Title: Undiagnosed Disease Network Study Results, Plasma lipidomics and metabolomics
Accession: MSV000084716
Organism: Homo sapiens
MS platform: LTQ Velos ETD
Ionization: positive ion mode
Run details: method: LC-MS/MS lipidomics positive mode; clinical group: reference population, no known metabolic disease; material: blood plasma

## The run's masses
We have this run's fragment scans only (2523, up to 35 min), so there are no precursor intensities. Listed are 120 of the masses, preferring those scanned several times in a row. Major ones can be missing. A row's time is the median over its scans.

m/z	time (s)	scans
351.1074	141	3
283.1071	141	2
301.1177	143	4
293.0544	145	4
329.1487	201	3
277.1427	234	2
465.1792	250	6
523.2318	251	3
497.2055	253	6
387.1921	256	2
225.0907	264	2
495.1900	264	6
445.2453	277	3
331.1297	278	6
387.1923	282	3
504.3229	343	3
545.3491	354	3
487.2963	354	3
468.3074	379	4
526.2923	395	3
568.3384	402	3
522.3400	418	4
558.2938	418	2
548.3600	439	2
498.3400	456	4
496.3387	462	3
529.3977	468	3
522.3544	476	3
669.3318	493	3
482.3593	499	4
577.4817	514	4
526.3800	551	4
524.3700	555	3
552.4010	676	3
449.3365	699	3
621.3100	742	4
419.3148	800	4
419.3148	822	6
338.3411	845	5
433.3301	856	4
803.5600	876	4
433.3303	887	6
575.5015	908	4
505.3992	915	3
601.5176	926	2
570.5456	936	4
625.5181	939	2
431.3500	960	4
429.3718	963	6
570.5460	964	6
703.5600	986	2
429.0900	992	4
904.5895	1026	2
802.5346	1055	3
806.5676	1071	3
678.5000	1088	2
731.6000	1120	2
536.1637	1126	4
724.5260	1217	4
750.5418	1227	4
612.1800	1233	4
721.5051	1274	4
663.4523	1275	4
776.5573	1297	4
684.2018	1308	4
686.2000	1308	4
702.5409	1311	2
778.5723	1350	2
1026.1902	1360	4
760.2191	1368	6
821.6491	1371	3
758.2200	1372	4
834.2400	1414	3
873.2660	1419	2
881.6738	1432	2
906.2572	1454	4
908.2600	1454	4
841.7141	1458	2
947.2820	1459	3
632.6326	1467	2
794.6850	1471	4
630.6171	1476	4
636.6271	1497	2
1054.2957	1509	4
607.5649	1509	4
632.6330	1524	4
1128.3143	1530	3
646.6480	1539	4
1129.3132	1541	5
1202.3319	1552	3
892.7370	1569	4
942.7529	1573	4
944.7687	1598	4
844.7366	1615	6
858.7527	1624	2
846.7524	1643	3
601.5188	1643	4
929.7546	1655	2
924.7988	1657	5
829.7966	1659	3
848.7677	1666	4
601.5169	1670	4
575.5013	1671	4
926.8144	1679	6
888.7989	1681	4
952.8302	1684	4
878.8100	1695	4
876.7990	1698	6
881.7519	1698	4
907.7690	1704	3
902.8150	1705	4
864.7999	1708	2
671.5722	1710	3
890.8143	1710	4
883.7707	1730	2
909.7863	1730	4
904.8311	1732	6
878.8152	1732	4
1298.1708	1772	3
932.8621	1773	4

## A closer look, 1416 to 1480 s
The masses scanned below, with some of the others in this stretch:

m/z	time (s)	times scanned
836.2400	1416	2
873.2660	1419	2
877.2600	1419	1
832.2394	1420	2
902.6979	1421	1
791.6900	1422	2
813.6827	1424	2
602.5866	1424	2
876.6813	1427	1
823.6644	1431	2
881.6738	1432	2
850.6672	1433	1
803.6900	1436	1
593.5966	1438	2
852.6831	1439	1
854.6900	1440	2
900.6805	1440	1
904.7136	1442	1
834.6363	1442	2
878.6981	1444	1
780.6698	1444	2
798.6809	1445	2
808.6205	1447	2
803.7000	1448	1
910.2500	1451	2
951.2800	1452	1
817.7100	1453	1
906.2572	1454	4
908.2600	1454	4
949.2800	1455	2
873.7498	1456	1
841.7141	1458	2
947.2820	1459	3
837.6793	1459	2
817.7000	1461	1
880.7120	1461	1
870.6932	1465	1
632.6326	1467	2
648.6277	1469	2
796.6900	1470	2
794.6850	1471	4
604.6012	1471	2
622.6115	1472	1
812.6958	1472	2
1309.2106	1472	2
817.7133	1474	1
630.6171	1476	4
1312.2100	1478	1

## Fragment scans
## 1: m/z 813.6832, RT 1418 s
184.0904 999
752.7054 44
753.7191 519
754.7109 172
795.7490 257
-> Ion formula C47H94N2O6P+; adduct and structure open. This scan alone may not settle the call.

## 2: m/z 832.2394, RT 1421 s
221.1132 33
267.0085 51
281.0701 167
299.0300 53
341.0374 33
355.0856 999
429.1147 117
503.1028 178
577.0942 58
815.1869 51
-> Reads as siloxane background ion. This scan alone may not settle the call.

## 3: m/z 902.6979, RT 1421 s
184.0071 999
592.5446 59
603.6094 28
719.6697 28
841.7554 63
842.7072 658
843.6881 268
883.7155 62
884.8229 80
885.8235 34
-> Likely the lipid PC O-46:7 (C54H96NO7P, [M+H]+). This scan alone may not settle the call.
Peak formulas, by exact mass: 843.6881 = C52H94NO5P+•

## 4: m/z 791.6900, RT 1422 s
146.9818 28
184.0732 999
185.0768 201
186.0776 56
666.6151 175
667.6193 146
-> A weak lead: SM 40:0;O2, C45H93N2O6P, [M+H]+. What was isolated is the M+2 isotope of that ion.

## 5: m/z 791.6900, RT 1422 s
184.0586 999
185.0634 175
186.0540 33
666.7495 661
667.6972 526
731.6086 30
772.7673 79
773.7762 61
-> Best ion formula, uncertain: C45H94N2O6P+. What was isolated is the M+2 isotope of that ion.

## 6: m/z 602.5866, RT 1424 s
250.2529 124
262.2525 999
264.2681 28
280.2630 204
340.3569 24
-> Ion formula C40H76NO2+; adduct and structure open. Class: Fatty Acyls.
Peak formulas, by exact mass: 250.2529 = C17H32N+; 262.2525 = C18H32N+; 280.2630 = C18H34NO+

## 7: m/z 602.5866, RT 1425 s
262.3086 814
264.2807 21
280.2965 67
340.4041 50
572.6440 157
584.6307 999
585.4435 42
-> Ion formula C40H76NO2+; adduct and structure open. This scan alone may not settle the call. Some main peaks are unassigned, so the spectrum may be mixed.

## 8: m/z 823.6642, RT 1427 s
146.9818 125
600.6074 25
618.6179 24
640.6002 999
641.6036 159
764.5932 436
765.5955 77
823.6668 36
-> Ion C46H93N2NaO6P+, likely [M+Na]+ of C46H93N2O6P; structure open. Class: Sphingolipids.
Peak formulas, by exact mass: 146.9818 = C2H5NaO4P+; 764.5932 = C43H84NNaO6P+ (C3H9N lost); 823.6668 = precursor

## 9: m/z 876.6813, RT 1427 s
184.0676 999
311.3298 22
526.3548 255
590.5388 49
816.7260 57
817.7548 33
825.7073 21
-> Best ion formula, uncertain: C52H95NO7P+. This scan alone may not settle the call. Some main peaks are unassigned, so the spectrum may be mixed.

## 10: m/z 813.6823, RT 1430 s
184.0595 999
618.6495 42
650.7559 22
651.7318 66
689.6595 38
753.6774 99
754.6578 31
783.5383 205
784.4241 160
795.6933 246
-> Ion formula C47H94N2O6P+; adduct and structure open. This scan alone may not settle the call.

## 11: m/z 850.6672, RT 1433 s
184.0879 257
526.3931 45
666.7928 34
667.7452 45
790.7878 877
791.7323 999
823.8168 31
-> Best ion formula, uncertain: C50H93NO7P+. This scan alone may not settle the call. Some main peaks are unassigned, so the spectrum may be mixed.

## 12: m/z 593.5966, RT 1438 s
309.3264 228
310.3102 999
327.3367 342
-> Likely CCCCCCCCCCCCCCCCCC(=O)NCCNC(=O)CCCCCCCCCCCCCCCCC or a close isomer (C38H76N2O2, [M+H]+).
Peak formulas, by exact mass: 309.3264 = C20H41N2+; 310.3102 = C20H40NO+; 327.3367 = C20H43N2O+

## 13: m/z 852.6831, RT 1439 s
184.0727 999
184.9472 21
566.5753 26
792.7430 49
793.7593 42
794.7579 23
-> Lipid: PC O-42:4 (C50H94NO7P, [M+H]+).
Peak formulas, by exact mass: 184.0727 = C5H15NO4P+

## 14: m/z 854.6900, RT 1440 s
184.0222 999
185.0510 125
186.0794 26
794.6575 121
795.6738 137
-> Best ion formula, uncertain: C50H95NO7P+. What was isolated is the M+2 isotope of that ion.

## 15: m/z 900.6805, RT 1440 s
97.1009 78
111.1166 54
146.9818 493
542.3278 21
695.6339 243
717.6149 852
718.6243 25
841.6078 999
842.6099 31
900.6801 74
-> Ion C52H96NNaO7P+, likely [M+Na]+ of C52H96NO7P; structure open. Class: Glycerophospholipids.
Peak formulas, by exact mass: 97.1009 = C7H13+; 111.1166 = C8H15+; 146.9818 = C2H5NaO4P+; 695.6339 = C47H83O3+; 841.6078 = C49H87NaO7P+ (C3H9N lost); 900.6801 = precursor

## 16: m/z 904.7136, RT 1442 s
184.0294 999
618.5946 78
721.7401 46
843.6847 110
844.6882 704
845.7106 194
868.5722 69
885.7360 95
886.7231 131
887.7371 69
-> Best ion formula, uncertain: C54H99NO7P+. This scan alone may not settle the call.

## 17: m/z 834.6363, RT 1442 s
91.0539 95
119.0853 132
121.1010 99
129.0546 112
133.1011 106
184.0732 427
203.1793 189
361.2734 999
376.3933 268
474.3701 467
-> Ion formula C49H89NO7P+; adduct and structure open.
Peak formulas, by exact mass: 91.0539 = C7H7+; 119.0853 = C9H11+; 121.1010 = C9H13+; 129.0546 = C6H9O3+; 133.1011 = C10H13+; 184.0732 = C5H15NO4P+; 203.1793 = C15H23+; 361.2734 = C23H37O3+; 376.3933 = C26H50N+; 474.3701 = C26H53NO4P+

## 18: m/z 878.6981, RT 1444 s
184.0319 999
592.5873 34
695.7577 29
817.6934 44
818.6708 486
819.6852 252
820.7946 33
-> Comes out with scan 15, and the two masses fit one molecule, C52H96NO7P, as [M+Na]+ there and [M+H]+ here. The ion is then C52H97NO7P+.

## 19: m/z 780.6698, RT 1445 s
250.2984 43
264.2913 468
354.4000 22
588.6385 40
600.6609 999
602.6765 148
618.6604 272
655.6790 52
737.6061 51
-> Ion formula C47H90NO7+; adduct and structure open. This scan alone may not settle the call.

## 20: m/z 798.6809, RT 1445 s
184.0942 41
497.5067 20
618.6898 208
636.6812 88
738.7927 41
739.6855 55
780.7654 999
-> Ion formula C47H92NO8+; adduct and structure open. This scan alone may not settle the call. Some main peaks are unassigned, so the spectrum may be mixed.

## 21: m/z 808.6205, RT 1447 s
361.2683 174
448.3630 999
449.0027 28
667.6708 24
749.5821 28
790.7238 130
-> Ion formula C47H87NO7P+; adduct and structure open. This scan alone may not settle the call.

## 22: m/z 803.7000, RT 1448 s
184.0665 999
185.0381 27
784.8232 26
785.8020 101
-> Best ion formula, uncertain: C46H96N2O6P+. This scan alone may not settle the call.

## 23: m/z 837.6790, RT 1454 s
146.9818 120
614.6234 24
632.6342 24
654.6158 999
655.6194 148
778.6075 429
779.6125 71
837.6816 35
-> Ion C47H95N2NaO6P+, likely [M+Na]+ of C47H95N2O6P; structure open. Class: Sphingolipids.
Peak formulas, by exact mass: 146.9818 = C2H5NaO4P+; 778.6075 = C44H86NNaO6P+ (C3H9N lost); 837.6816 = precursor

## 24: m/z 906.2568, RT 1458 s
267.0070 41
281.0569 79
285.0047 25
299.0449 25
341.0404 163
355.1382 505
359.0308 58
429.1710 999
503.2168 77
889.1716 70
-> Reads as siloxane background ion. This scan alone may not settle the call.

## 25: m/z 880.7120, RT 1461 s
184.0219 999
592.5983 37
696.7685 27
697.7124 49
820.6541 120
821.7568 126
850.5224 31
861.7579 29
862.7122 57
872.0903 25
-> Best ion formula, uncertain: C52H99NO7P+. This scan alone may not settle the call. Some main peaks are unassigned, so the spectrum may be mixed.

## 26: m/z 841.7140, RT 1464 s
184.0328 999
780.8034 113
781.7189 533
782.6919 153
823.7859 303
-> Best ion formula, uncertain: C49H98N2O6P+. This scan alone may not settle the call.

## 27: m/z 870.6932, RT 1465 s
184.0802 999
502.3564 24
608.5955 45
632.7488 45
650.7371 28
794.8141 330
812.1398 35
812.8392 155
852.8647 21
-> Best ion formula, uncertain: C50H97NO8P+. This scan alone may not settle the call.

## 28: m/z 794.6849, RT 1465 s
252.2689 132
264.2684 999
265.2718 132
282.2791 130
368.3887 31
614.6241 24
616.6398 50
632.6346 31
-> Ion C48H92NO7+, likely [M+H-H2O]+ of C48H93NO8; structure open. Class: Sphingolipids.
Peak formulas, by exact mass: 252.2689 = C17H34N+; 264.2684 = C18H34N+; 282.2791 = C18H36NO+; 616.6398 = C42H82NO+ (C6H10O6 lost)

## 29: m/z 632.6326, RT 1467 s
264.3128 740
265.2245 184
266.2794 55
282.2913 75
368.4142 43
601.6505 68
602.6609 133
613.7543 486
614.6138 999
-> Ion formula C42H82NO2+; adduct and structure open. This scan alone may not settle the call. Some main peaks are unassigned, so the spectrum may be mixed.

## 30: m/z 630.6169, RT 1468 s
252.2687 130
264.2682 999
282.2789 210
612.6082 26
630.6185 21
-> Ion formula C42H80NO2+; adduct and structure open. Class: Sphingolipids.
Peak formulas, by exact mass: 252.2687 = C17H34N+; 264.2682 = C18H34N+; 282.2789 = C18H36NO+; 630.6185 = precursor

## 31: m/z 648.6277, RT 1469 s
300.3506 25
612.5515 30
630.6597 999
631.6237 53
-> Ion formula C42H82NO3+; adduct and structure open. This scan alone may not settle the call. Some main peaks are unassigned, so the spectrum may be mixed.

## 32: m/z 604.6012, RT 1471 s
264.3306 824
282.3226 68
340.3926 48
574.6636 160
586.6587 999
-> Best ion formula, uncertain: C40H78NO2+. This scan alone may not settle the call. Some main peaks are unassigned, so the spectrum may be mixed.

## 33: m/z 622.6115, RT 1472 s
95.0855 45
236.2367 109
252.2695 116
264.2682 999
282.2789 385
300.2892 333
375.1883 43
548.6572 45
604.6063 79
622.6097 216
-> [M+H]+ of Cer 18:1;O2/22:0, C40H79NO3 (rule-based lipid annotation). Double-bond positions are not determined.
Peak formulas, by exact mass: 95.0855 = C7H11+; 236.2367 = C16H30N+; 264.2682 = C18H34N+; 282.2789 = C18H36NO+; 300.2892 = C18H38NO2+; 622.6097 = precursor

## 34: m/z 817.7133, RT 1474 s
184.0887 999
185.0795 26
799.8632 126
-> Likely the lipid SM 42:0;O2 (C47H97N2O6P, [M+H]+). This scan alone may not settle the call.

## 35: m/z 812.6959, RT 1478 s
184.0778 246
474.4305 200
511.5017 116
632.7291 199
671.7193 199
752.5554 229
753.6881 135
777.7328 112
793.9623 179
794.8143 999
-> Best ion formula, uncertain: C48H94NO8+.

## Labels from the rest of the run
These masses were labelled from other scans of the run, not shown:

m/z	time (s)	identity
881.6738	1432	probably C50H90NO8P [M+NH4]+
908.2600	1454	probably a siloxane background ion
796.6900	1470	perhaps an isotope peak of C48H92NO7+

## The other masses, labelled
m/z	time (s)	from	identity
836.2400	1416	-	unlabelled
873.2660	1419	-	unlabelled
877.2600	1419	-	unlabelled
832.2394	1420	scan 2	probably a siloxane background ion
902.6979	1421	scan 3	likely PC O-46:7, C54H96NO7P [M+H]+
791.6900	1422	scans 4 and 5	perhaps an isotope peak of C45H94N2O6P+
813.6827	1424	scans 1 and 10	probably C47H94N2O6P+
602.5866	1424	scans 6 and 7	C40H76NO2+
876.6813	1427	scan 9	tentatively C52H95NO7P+ (the spectrum may be mixed)
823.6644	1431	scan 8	probably C46H93N2O6P [M+Na]+
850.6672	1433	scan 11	tentatively C50H93NO7P+ (the spectrum may be mixed)
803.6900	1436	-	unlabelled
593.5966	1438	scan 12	likely CCCCCCCCCCCCCCCCCC(=O)NCCNC(=O)CCCCCCCCCCCCCCCCC or an isomer, C38H76N2O2 [M+H]+, usually a lab contaminant
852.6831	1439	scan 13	PC O-42:4, C50H94NO7P [M+H]+
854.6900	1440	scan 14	perhaps an isotope peak of C50H95NO7P+
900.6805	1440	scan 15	probably C52H96NO7P [M+Na]+
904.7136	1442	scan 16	tentatively C54H99NO7P+
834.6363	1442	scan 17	C49H89NO7P+
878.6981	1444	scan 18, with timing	probably [M+H]+ of the molecule that gives 900.6805 (C52H96NO7P)
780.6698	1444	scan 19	probably C47H90NO7+
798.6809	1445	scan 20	probably C47H92NO8+ (the spectrum may be mixed)
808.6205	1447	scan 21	probably C47H87NO7P+
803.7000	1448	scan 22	tentatively C46H96N2O6P+
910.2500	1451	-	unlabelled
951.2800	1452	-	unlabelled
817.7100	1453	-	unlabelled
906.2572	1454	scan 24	probably a siloxane background ion
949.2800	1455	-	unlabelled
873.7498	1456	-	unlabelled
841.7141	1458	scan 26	tentatively C49H98N2O6P+
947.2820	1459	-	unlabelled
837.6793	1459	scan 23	probably C47H95N2O6P [M+Na]+
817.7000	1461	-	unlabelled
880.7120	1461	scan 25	tentatively C52H99NO7P+ (the spectrum may be mixed)
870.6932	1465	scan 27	tentatively C50H97NO8P+
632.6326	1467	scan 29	probably C42H82NO2+ (the spectrum may be mixed)
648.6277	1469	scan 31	probably C42H82NO3+ (the spectrum may be mixed)
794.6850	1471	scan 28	probably C48H93NO8 [M+H-H2O]+
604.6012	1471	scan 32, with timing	probably [M+H-H2O]+ of the molecule that gives 622.6115 (Cer 18:1;O2/22:0)
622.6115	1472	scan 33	Cer 18:1;O2/22:0, C40H79NO3 [M+H]+
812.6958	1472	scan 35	tentatively C48H94NO8+
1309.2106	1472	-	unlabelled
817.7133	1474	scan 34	likely SM 42:0;O2, C47H97N2O6P [M+H]+
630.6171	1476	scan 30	C42H80NO2+
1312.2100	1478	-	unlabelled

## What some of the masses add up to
- At 1440 s, 2 masses probably come from one molecule, C52H96NO7P: 900.6805 [M+Na]+ and 878.6981 [M+H]+.
- At 1472 s, 2 masses probably come from one molecule, Cer 18:1;O2/22:0 (C40H79NO3): 622.6115 [M+H]+ and 604.6012 [M+H-H2O]+.